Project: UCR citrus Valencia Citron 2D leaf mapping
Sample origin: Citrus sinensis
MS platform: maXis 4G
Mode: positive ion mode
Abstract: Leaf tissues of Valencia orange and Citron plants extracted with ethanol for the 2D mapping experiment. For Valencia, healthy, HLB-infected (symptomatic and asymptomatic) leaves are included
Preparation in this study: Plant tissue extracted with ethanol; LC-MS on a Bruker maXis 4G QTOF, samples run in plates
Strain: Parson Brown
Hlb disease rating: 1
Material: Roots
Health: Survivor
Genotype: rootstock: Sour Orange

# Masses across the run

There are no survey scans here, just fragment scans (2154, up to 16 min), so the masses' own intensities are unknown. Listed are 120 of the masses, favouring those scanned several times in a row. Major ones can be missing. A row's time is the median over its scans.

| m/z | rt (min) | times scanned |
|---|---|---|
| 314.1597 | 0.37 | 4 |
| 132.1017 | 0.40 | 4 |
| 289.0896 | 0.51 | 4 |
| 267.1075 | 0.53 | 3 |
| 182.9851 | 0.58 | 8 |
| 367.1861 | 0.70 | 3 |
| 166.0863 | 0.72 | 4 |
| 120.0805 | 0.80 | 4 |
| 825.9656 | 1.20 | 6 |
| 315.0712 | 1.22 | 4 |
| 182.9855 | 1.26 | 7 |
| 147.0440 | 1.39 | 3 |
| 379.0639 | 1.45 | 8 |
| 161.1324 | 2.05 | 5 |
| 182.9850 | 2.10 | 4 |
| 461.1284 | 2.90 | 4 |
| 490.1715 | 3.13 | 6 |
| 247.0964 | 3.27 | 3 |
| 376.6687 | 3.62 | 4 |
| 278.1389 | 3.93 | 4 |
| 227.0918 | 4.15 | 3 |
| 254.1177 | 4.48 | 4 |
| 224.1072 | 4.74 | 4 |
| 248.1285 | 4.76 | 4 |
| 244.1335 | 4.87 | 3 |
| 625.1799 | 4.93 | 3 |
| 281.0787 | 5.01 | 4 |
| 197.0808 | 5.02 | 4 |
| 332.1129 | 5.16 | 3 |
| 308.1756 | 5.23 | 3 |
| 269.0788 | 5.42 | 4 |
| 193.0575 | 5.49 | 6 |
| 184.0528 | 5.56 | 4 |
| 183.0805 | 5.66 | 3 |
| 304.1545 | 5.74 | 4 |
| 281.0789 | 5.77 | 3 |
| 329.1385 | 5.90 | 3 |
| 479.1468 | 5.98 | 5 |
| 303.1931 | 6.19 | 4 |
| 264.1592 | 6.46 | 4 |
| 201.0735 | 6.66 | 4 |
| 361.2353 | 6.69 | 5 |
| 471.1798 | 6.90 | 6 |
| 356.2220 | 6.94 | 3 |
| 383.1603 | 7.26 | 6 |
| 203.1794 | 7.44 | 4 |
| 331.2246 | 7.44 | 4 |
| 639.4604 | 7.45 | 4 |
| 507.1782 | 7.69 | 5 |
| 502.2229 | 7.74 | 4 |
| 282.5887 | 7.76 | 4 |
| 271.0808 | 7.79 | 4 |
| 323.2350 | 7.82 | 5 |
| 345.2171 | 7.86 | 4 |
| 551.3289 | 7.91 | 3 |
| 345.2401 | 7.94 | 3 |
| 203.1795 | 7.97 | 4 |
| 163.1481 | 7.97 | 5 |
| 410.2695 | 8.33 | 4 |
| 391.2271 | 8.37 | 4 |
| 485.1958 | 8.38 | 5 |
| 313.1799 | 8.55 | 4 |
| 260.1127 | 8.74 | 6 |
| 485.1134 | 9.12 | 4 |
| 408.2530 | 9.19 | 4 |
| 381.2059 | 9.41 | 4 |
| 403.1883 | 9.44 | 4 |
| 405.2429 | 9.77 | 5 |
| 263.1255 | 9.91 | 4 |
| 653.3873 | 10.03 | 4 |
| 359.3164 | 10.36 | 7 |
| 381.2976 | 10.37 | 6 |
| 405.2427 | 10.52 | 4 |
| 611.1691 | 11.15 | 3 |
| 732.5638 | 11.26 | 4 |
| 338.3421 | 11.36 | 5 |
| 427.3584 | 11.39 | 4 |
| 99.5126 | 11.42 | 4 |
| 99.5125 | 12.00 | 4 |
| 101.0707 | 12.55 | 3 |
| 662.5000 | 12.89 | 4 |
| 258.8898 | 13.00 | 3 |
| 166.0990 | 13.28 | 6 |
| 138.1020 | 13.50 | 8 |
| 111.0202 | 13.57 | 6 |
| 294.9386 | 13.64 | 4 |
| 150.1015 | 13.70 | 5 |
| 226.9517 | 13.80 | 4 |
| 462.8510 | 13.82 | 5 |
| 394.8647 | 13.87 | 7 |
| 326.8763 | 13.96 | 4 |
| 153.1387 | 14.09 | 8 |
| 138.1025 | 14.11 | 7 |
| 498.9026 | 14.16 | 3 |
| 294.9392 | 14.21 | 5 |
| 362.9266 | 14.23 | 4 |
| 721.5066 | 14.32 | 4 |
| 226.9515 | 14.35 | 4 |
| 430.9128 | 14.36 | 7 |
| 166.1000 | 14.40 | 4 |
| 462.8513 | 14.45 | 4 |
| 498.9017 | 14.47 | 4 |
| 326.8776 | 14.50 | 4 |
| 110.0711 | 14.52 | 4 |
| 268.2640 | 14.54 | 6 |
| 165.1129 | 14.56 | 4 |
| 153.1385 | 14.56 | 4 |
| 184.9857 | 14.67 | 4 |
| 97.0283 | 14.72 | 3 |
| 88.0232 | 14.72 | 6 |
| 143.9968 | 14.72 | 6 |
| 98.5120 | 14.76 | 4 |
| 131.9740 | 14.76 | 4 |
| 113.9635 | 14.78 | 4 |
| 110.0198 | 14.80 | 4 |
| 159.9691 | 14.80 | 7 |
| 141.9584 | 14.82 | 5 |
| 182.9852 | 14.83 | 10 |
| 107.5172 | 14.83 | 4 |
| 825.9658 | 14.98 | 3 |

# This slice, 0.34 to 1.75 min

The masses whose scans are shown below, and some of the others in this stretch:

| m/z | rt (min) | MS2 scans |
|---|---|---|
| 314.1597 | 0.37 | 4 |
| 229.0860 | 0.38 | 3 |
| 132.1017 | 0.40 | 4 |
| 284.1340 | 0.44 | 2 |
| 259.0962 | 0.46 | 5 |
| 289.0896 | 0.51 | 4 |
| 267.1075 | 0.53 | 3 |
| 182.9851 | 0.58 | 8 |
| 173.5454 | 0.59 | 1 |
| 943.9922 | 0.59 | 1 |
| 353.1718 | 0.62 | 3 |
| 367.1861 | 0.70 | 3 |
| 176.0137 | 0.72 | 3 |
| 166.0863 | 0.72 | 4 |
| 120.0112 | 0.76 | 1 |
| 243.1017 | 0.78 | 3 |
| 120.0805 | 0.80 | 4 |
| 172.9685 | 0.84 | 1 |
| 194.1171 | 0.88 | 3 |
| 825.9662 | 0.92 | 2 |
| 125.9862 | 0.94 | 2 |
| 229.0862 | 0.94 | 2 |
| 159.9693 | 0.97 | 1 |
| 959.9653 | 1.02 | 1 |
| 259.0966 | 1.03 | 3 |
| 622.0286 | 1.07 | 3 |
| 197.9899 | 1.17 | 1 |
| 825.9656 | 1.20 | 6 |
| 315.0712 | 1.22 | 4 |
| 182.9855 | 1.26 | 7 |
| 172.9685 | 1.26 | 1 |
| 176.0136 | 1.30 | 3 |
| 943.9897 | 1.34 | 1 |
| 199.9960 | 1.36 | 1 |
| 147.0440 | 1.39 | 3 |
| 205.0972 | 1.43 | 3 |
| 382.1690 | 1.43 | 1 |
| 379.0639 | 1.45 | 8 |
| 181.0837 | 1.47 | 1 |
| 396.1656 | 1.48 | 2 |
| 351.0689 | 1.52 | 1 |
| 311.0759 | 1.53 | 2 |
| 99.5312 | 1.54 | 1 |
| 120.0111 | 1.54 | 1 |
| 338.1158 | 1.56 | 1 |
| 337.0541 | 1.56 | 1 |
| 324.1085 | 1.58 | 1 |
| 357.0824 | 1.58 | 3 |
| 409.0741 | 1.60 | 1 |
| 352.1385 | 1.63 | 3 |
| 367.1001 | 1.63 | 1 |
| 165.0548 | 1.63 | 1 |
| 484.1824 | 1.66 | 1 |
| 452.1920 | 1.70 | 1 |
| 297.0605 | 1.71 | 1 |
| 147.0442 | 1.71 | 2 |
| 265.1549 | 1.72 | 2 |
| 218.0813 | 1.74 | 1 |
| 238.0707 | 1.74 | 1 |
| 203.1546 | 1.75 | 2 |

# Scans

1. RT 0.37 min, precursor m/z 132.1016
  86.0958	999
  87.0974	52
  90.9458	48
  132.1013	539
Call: Likely formula C6H13NO2 ([M+H]+, ion C6H14NO2+). Confidence 0.94. Class: Carboxylic acids and derivatives.
Peak formulas, by exact mass:
86.0958 = C5H12N+
132.1013 = precursor

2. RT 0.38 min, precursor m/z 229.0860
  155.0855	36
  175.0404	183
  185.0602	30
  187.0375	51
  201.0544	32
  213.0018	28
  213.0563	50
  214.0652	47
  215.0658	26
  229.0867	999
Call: The ion is C14H13O3+. Confidence 0.99.
Ranked candidates:
0.14 angenomalin, C=C(C)C1Cc2c(ccc3ccc(=O)oc23)O1 as [M+H]+
0.09 Marmesin, CC(C)(O)C1Cc2cc3ccc(=O)oc3cc2O1 as [M+H-H2O]+
0.07 2-prop-1-en-2-yl-2,3-dihydrofuro[2,3-g]chromen-6-one, C=C(C)C1Cc2cc3oc(=O)ccc3cc2O1 as [M+H]+
0.70 none of these
Peak formulas, by exact mass:
155.0855 = C12H11+
175.0404 = C10H7O3+
185.0602 = C12H9O2+
187.0375 = C11H7O3+
201.0544 = C12H9O3+
213.0563 = C13H9O3+
229.0867 = precursor

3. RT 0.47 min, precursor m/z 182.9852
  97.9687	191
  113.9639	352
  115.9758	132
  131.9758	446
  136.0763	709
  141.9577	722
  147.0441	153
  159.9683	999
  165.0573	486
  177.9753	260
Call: Reads as inorganic or metal-containing ion. Confidence 0.80.

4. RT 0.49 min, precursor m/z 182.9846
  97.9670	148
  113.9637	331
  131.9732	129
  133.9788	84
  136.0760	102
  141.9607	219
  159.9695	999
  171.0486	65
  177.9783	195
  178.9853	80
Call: Reads as inorganic or metal-containing ion. Confidence 0.80.

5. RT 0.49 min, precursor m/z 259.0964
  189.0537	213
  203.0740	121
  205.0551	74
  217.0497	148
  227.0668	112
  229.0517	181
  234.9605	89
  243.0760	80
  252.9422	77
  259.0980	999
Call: The ion is C15H15O4+.

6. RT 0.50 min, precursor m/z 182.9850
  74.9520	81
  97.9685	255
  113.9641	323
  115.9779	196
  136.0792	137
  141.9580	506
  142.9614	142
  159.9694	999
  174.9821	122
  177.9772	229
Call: Reads as inorganic or metal-containing ion. Confidence 0.80.

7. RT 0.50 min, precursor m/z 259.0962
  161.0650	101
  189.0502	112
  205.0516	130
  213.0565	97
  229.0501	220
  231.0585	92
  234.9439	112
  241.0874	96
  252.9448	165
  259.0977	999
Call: The ion is C15H15O4+.

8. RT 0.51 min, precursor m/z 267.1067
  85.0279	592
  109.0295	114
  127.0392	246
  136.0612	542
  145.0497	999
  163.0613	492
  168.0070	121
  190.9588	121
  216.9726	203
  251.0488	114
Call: The ion is C10H19O8+. Confidence 0.91.
Peak formulas, by exact mass:
85.0279 = C4H5O2+
109.0295 = C6H5O2+
127.0392 = C6H7O3+
145.0497 = C6H9O4+
163.0613 = C6H11O5+

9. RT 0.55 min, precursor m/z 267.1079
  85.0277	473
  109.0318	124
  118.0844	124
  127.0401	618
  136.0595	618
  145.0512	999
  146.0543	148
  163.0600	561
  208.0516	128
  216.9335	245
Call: Tentative composition C10H19O8+. A better scan would help confirm this. Much of the strong signal is not assigned to this ion.

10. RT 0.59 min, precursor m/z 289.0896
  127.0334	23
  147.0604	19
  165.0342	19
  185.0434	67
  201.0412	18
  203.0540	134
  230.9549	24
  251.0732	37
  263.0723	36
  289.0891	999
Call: Tentative composition C10H18NaO8+. Confidence 0.60.
Peak formulas, by exact mass:
201.0412 = C8H9O6+
251.0732 = C7H16NaO8+
263.0723 = C8H16NaO8+
289.0891 = precursor

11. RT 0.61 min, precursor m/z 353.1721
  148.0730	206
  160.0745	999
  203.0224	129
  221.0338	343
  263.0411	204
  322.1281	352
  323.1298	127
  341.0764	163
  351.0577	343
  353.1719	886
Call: Tentatively CNCCc1c[nH]c2ccc(OC3OC(CO)C(O)C(O)C3O)cc12 or a related isomer (C17H24N2O6, [M+H]+). A better scan would help confirm this. Confidence 0.58.
Peak formulas, by exact mass:
160.0745 = C10H10NO+
322.1281 = C16H20NO6+
353.1719 = precursor

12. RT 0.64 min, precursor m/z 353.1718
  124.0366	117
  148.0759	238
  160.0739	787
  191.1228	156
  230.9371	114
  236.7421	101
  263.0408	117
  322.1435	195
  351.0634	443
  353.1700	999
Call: The ion is C17H25N2O6+. A better scan would help confirm this.

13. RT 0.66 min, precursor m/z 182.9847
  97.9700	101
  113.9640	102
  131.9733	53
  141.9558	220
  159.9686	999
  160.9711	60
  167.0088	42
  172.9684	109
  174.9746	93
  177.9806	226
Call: Reads as inorganic or metal-containing ion. Confidence 0.80.

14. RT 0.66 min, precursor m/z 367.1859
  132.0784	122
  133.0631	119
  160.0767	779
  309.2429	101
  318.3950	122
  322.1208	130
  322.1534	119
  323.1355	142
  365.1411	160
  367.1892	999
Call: Likely formula C18H26N2O6 ([M+H]+, ion C18H27N2O6+). A better scan would help confirm this. Confidence 0.93.
Ranked candidates for C18H26N2O6 [M+H]+:
0.48 CN(C)CCc1c[nH]c2ccc(OC3OC(CO)C(O)C(O)C3O)cc12
0.17 CN(C)CCc1c[nH]c2cc(OC3OC(CO)C(O)C(O)C3O)ccc12
0.35 none of these
Peak formulas, by exact mass:
160.0767 = C10H10NO+
367.1892 = precursor

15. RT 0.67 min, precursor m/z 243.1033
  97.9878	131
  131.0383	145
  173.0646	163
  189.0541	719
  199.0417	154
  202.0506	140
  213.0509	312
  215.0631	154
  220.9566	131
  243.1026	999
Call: The ion is C15H15O3+. A better scan would help confirm this.

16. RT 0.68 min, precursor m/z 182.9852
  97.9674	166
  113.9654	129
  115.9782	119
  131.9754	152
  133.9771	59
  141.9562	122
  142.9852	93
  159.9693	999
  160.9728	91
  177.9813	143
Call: Reads as inorganic or metal-containing ion. Confidence 0.80.

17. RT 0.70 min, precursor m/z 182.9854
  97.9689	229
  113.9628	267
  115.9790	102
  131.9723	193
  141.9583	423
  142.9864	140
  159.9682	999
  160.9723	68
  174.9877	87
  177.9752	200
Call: Reads as inorganic or metal-containing ion. Confidence 0.80.

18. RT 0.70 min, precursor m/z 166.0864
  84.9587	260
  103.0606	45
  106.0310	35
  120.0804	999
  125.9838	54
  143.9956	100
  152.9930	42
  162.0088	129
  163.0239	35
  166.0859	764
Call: Best structure, with high confidence: Phenylalanine, NC(Cc1ccccc1)C(=O)O (C9H11NO2, [M+H]+). Confidence 0.97.
Ranked candidates for C9H11NO2 [M+H]+:
0.97 Phenylalanine, NC(Cc1ccccc1)C(=O)O
0.03 none of these
Peak formulas, by exact mass:
120.0804 = C8H10N+ phenylalanine immonium
166.0859 = precursor

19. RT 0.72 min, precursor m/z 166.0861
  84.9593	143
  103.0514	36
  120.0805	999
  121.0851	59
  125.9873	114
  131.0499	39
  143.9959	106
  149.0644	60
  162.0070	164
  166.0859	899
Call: Best structure, with high confidence: Phenylalanine, NC(Cc1ccccc1)C(=O)O (C9H11NO2, [M+H]+). Confidence 0.96. Class: Carboxylic acids and derivatives.
Ranked candidates for C9H11NO2 [M+H]+:
0.96 Phenylalanine, NC(Cc1ccccc1)C(=O)O
0.04 none of these
Peak formulas, by exact mass:
120.0805 = C8H10N+ phenylalanine immonium
166.0859 = precursor

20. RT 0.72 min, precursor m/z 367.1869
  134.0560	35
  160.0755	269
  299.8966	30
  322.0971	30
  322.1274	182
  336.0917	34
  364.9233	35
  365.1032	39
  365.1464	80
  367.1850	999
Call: Likely formula C18H26N2O6 ([M+H]+, ion C18H27N2O6+). A better scan would help confirm this. Confidence 0.93.
Ranked candidates for C18H26N2O6 [M+H]+:
0.48 CN(C)CCc1c[nH]c2ccc(OC3OC(CO)C(O)C(O)C3O)cc12
0.17 CN(C)CCc1c[nH]c2cc(OC3OC(CO)C(O)C(O)C3O)ccc12
0.35 none of these
Peak formulas, by exact mass:
160.0755 = C10H10NO+
322.1274 = C16H20NO6+
367.1850 = precursor

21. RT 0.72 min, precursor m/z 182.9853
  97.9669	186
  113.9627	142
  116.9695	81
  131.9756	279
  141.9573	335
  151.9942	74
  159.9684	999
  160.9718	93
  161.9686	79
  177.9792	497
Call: Reads as inorganic or metal-containing ion. Confidence 0.80.

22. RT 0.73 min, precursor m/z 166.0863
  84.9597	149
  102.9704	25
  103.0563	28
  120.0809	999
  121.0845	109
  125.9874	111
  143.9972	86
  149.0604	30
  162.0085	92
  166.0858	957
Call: Best structure, with high confidence: Phenylalanine, NC(Cc1ccccc1)C(=O)O (C9H11NO2, [M+H]+). Confidence 0.90. Class: Carboxylic acids and derivatives. A better scan would help confirm this.
Ranked candidates for C9H11NO2 [M+H]+:
0.90 Phenylalanine, NC(Cc1ccccc1)C(=O)O
0.10 none of these
Peak formulas, by exact mass:
120.0809 = C8H10N+ phenylalanine immonium
166.0858 = precursor

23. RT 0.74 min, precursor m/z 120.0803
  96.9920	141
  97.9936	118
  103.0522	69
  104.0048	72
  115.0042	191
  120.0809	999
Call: Tentative composition C8H10N+. A better scan would help confirm this.

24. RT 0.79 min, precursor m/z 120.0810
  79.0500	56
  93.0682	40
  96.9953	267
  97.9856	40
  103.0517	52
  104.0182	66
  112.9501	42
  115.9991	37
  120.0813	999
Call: The ion is C8H10N+. A better scan would help confirm this.

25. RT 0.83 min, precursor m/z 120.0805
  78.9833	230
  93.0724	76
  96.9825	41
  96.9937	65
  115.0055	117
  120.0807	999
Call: Tentative composition C8H10N+. A better scan would help confirm this.

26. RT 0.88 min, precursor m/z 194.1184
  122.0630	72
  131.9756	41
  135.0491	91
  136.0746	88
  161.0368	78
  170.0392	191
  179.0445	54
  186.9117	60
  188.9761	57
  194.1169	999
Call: Tentative composition C11H16NO2+. A better scan would help confirm this.

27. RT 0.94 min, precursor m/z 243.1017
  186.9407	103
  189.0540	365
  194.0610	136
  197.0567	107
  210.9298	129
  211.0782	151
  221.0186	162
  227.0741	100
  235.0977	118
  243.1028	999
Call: The ion is C15H15O3+. A better scan would help confirm this.

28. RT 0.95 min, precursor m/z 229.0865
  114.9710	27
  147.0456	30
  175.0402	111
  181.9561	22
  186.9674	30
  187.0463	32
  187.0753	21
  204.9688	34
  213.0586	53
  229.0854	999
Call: Tentative composition C14H13O3+.

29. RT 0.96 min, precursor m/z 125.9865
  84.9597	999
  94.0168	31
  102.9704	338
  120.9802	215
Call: Reads as calcium adduct ion (CaC3H4NO2+). Confidence 0.65.

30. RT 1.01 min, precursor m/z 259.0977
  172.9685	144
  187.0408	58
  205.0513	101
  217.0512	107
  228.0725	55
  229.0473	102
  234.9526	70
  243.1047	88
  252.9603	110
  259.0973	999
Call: The ion is C15H15O4+. A better scan would help confirm this.

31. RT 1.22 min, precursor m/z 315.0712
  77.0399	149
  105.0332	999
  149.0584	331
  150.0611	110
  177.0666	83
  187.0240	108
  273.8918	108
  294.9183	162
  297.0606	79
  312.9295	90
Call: The ion is C13H15O9+. Another ion of the same compound would help confirm this. Confidence 0.92.
Peak formulas, by exact mass:
77.0399 = C6H5+
105.0332 = C7H5O+
149.0584 = C9H9O2+
187.0240 = C7H7O6+
297.0606 = C13H13O8+

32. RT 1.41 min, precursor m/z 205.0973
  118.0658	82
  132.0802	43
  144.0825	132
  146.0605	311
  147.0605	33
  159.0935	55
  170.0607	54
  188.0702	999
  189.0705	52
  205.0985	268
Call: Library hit: Tryptophan; C11H12N2O2; [M+H]+; NC(Cc1c[nH]c2ccccc12)C(=O)O. Could also be O=C(O)CNCc1c[nH]c2ccccc12.
Peak formulas, by exact mass:
118.0658 = C8H8N+
132.0802 = C9H10N+
146.0605 = C9H8NO+
170.0607 = C11H8NO+
188.0702 = C11H10NO2+
205.0985 = precursor

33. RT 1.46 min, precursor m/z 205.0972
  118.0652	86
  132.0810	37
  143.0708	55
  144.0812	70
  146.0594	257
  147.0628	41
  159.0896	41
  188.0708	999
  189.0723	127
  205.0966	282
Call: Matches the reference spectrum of Tryptophan. Formula C11H12N2O2, ion [M+H]+, structure NC(Cc1c[nH]c2ccccc12)C(=O)O. The spectrum does not separate it from O=C(O)CNCc1c[nH]c2ccccc12.
Peak formulas, by exact mass:
118.0652 = C8H8N+
132.0810 = C9H10N+
144.0812 = C10H10N+
146.0594 = C9H8NO+
188.0708 = C11H10NO2+
205.0966 = precursor

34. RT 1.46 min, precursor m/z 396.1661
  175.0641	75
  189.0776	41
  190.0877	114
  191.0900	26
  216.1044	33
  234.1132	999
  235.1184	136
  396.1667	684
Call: Likely formula C19H25NO8 ([M+H]+, ion C19H26NO8+). Confidence 0.90.
Ranked candidates for C19H25NO8 [M+H]+:
0.12 CC(O)Cc1cc(=O)c2cc(OC3OC(CO)C(O)C(O)C3O)ccc2n1C (in silico)
0.88 none of these
Peak formulas, by exact mass:
190.0877 = C11H12NO2+
234.1132 = C13H16NO3+
396.1667 = precursor

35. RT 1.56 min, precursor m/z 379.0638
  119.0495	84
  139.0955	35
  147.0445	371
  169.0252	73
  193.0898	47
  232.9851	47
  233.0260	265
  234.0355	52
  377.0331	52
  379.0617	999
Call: Tentative composition C15H16NaO10+. Confidence 0.60.
Ranked candidates for C15H16O10 [M+Na]+:
0.20 Coumaroyl + C6H9O8, O=C(C=Cc1ccc(O)cc1)OC(C(=O)O)C(O)C(O)C(O)C(=O)O
0.80 none of these
Peak formulas, by exact mass:
119.0495 = C8H7O+
147.0445 = C9H7O2+
169.0252 = C9H6NaO2+
233.0260 = C6H10NaO8+
379.0617 = precursor

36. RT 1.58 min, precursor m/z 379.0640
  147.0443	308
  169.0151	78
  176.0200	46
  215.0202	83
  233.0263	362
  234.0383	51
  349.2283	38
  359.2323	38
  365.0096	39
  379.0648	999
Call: Tentative composition C15H16NaO10+. Confidence 0.58.
Ranked candidates for C15H16O10 [M+Na]+:
0.31 Coumaroyl + C6H9O8, O=C(C=Cc1ccc(O)cc1)OC(C(=O)O)C(O)C(O)C(O)C(=O)O
0.69 none of these
Peak formulas, by exact mass:
147.0443 = C9H7O2+
215.0202 = C8H7O7+
233.0263 = C6H10NaO8+
379.0648 = precursor

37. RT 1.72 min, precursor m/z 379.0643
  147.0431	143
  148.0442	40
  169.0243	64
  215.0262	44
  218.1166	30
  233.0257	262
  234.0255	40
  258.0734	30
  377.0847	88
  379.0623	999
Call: Tentatively Coumaroyl + C6H9O8, O=C(C=Cc1ccc(O)cc1)OC(C(=O)O)C(O)C(O)C(O)C(=O)O or a related isomer (C15H16O10, [M+Na]+). A better scan would help confirm this. Confidence 0.54.
Ranked candidates for C15H16O10 [M+Na]+:
0.22 Coumaroyl + C6H9O8, O=C(C=Cc1ccc(O)cc1)OC(C(=O)O)C(O)C(O)C(O)C(=O)O
0.78 none of these
Peak formulas, by exact mass:
233.0257 = C6H10NaO8+
379.0623 = precursor

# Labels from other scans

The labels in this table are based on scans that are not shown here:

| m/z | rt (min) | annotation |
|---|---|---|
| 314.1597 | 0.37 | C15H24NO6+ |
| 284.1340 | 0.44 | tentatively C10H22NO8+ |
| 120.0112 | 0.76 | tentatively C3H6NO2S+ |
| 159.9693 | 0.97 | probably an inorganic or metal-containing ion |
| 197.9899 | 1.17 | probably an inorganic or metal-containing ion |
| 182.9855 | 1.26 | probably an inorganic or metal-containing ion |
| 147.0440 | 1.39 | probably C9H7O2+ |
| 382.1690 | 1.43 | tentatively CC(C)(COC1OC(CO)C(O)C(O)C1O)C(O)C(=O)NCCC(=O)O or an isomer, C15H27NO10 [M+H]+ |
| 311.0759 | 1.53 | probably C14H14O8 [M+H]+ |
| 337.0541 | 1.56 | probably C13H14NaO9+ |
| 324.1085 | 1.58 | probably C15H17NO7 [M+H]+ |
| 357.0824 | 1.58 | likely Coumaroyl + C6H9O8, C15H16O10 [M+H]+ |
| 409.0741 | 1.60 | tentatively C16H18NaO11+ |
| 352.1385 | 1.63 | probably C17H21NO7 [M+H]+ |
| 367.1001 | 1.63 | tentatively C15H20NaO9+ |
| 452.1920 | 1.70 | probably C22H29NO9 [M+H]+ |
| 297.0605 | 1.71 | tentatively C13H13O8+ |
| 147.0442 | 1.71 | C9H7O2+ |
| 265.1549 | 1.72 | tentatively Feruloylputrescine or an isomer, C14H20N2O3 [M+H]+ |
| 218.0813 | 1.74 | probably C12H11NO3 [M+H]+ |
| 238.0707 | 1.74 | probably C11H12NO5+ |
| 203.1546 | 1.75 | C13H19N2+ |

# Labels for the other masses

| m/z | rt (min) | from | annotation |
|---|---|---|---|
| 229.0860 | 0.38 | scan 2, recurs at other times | C14H13O3+ (perhaps background, or a peak's tail) |
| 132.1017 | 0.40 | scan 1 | probably C6H13NO2 [M+H]+ |
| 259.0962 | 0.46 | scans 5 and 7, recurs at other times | probably C15H15O4+ (perhaps background, or a peak's tail) |
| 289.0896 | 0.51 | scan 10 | tentatively C10H18NaO8+ |
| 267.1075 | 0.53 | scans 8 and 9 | C10H19O8+ |
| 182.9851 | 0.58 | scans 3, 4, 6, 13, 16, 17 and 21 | probably an inorganic or metal-containing ion |
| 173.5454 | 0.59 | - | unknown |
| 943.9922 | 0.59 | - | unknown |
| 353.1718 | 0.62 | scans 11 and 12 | tentatively CNCCc1c[nH]c2ccc(OC3OC(CO)C(O)C(O)C3O)cc12 or an isomer, C17H24N2O6 [M+H]+ |
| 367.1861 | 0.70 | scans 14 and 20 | probably C18H26N2O6 [M+H]+ |
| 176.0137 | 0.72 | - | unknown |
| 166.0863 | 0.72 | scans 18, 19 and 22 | Phenylalanine, C9H11NO2 [M+H]+ |
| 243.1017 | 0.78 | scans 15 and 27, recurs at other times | probably C15H15O3+ (perhaps background, or a peak's tail) |
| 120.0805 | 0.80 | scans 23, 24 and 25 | tentatively C8H10N+ |
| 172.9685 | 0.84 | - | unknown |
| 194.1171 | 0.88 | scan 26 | tentatively C11H16NO2+ |
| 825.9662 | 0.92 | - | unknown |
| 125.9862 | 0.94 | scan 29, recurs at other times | probably a calcium adduct ion (perhaps background, or a peak's tail) |
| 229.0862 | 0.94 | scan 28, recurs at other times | tentatively C14H13O3+ (perhaps background, or a peak's tail) |
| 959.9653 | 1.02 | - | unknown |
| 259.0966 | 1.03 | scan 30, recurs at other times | probably C15H15O4+ (perhaps background, or a peak's tail) |
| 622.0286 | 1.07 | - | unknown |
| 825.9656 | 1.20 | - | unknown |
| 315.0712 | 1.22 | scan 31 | probably C13H15O9+ |
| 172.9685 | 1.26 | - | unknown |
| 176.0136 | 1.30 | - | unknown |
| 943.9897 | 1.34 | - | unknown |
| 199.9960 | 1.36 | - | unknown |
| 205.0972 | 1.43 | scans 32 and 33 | putatively Tryptophan or an isomer, C11H12N2O2 [M+H]+ |
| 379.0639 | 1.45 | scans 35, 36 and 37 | tentatively Coumaroyl + C6H9O8 or an isomer, C15H16O10 [M+Na]+ |
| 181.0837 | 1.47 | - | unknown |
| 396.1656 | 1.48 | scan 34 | probably C19H25NO8 [M+H]+ |
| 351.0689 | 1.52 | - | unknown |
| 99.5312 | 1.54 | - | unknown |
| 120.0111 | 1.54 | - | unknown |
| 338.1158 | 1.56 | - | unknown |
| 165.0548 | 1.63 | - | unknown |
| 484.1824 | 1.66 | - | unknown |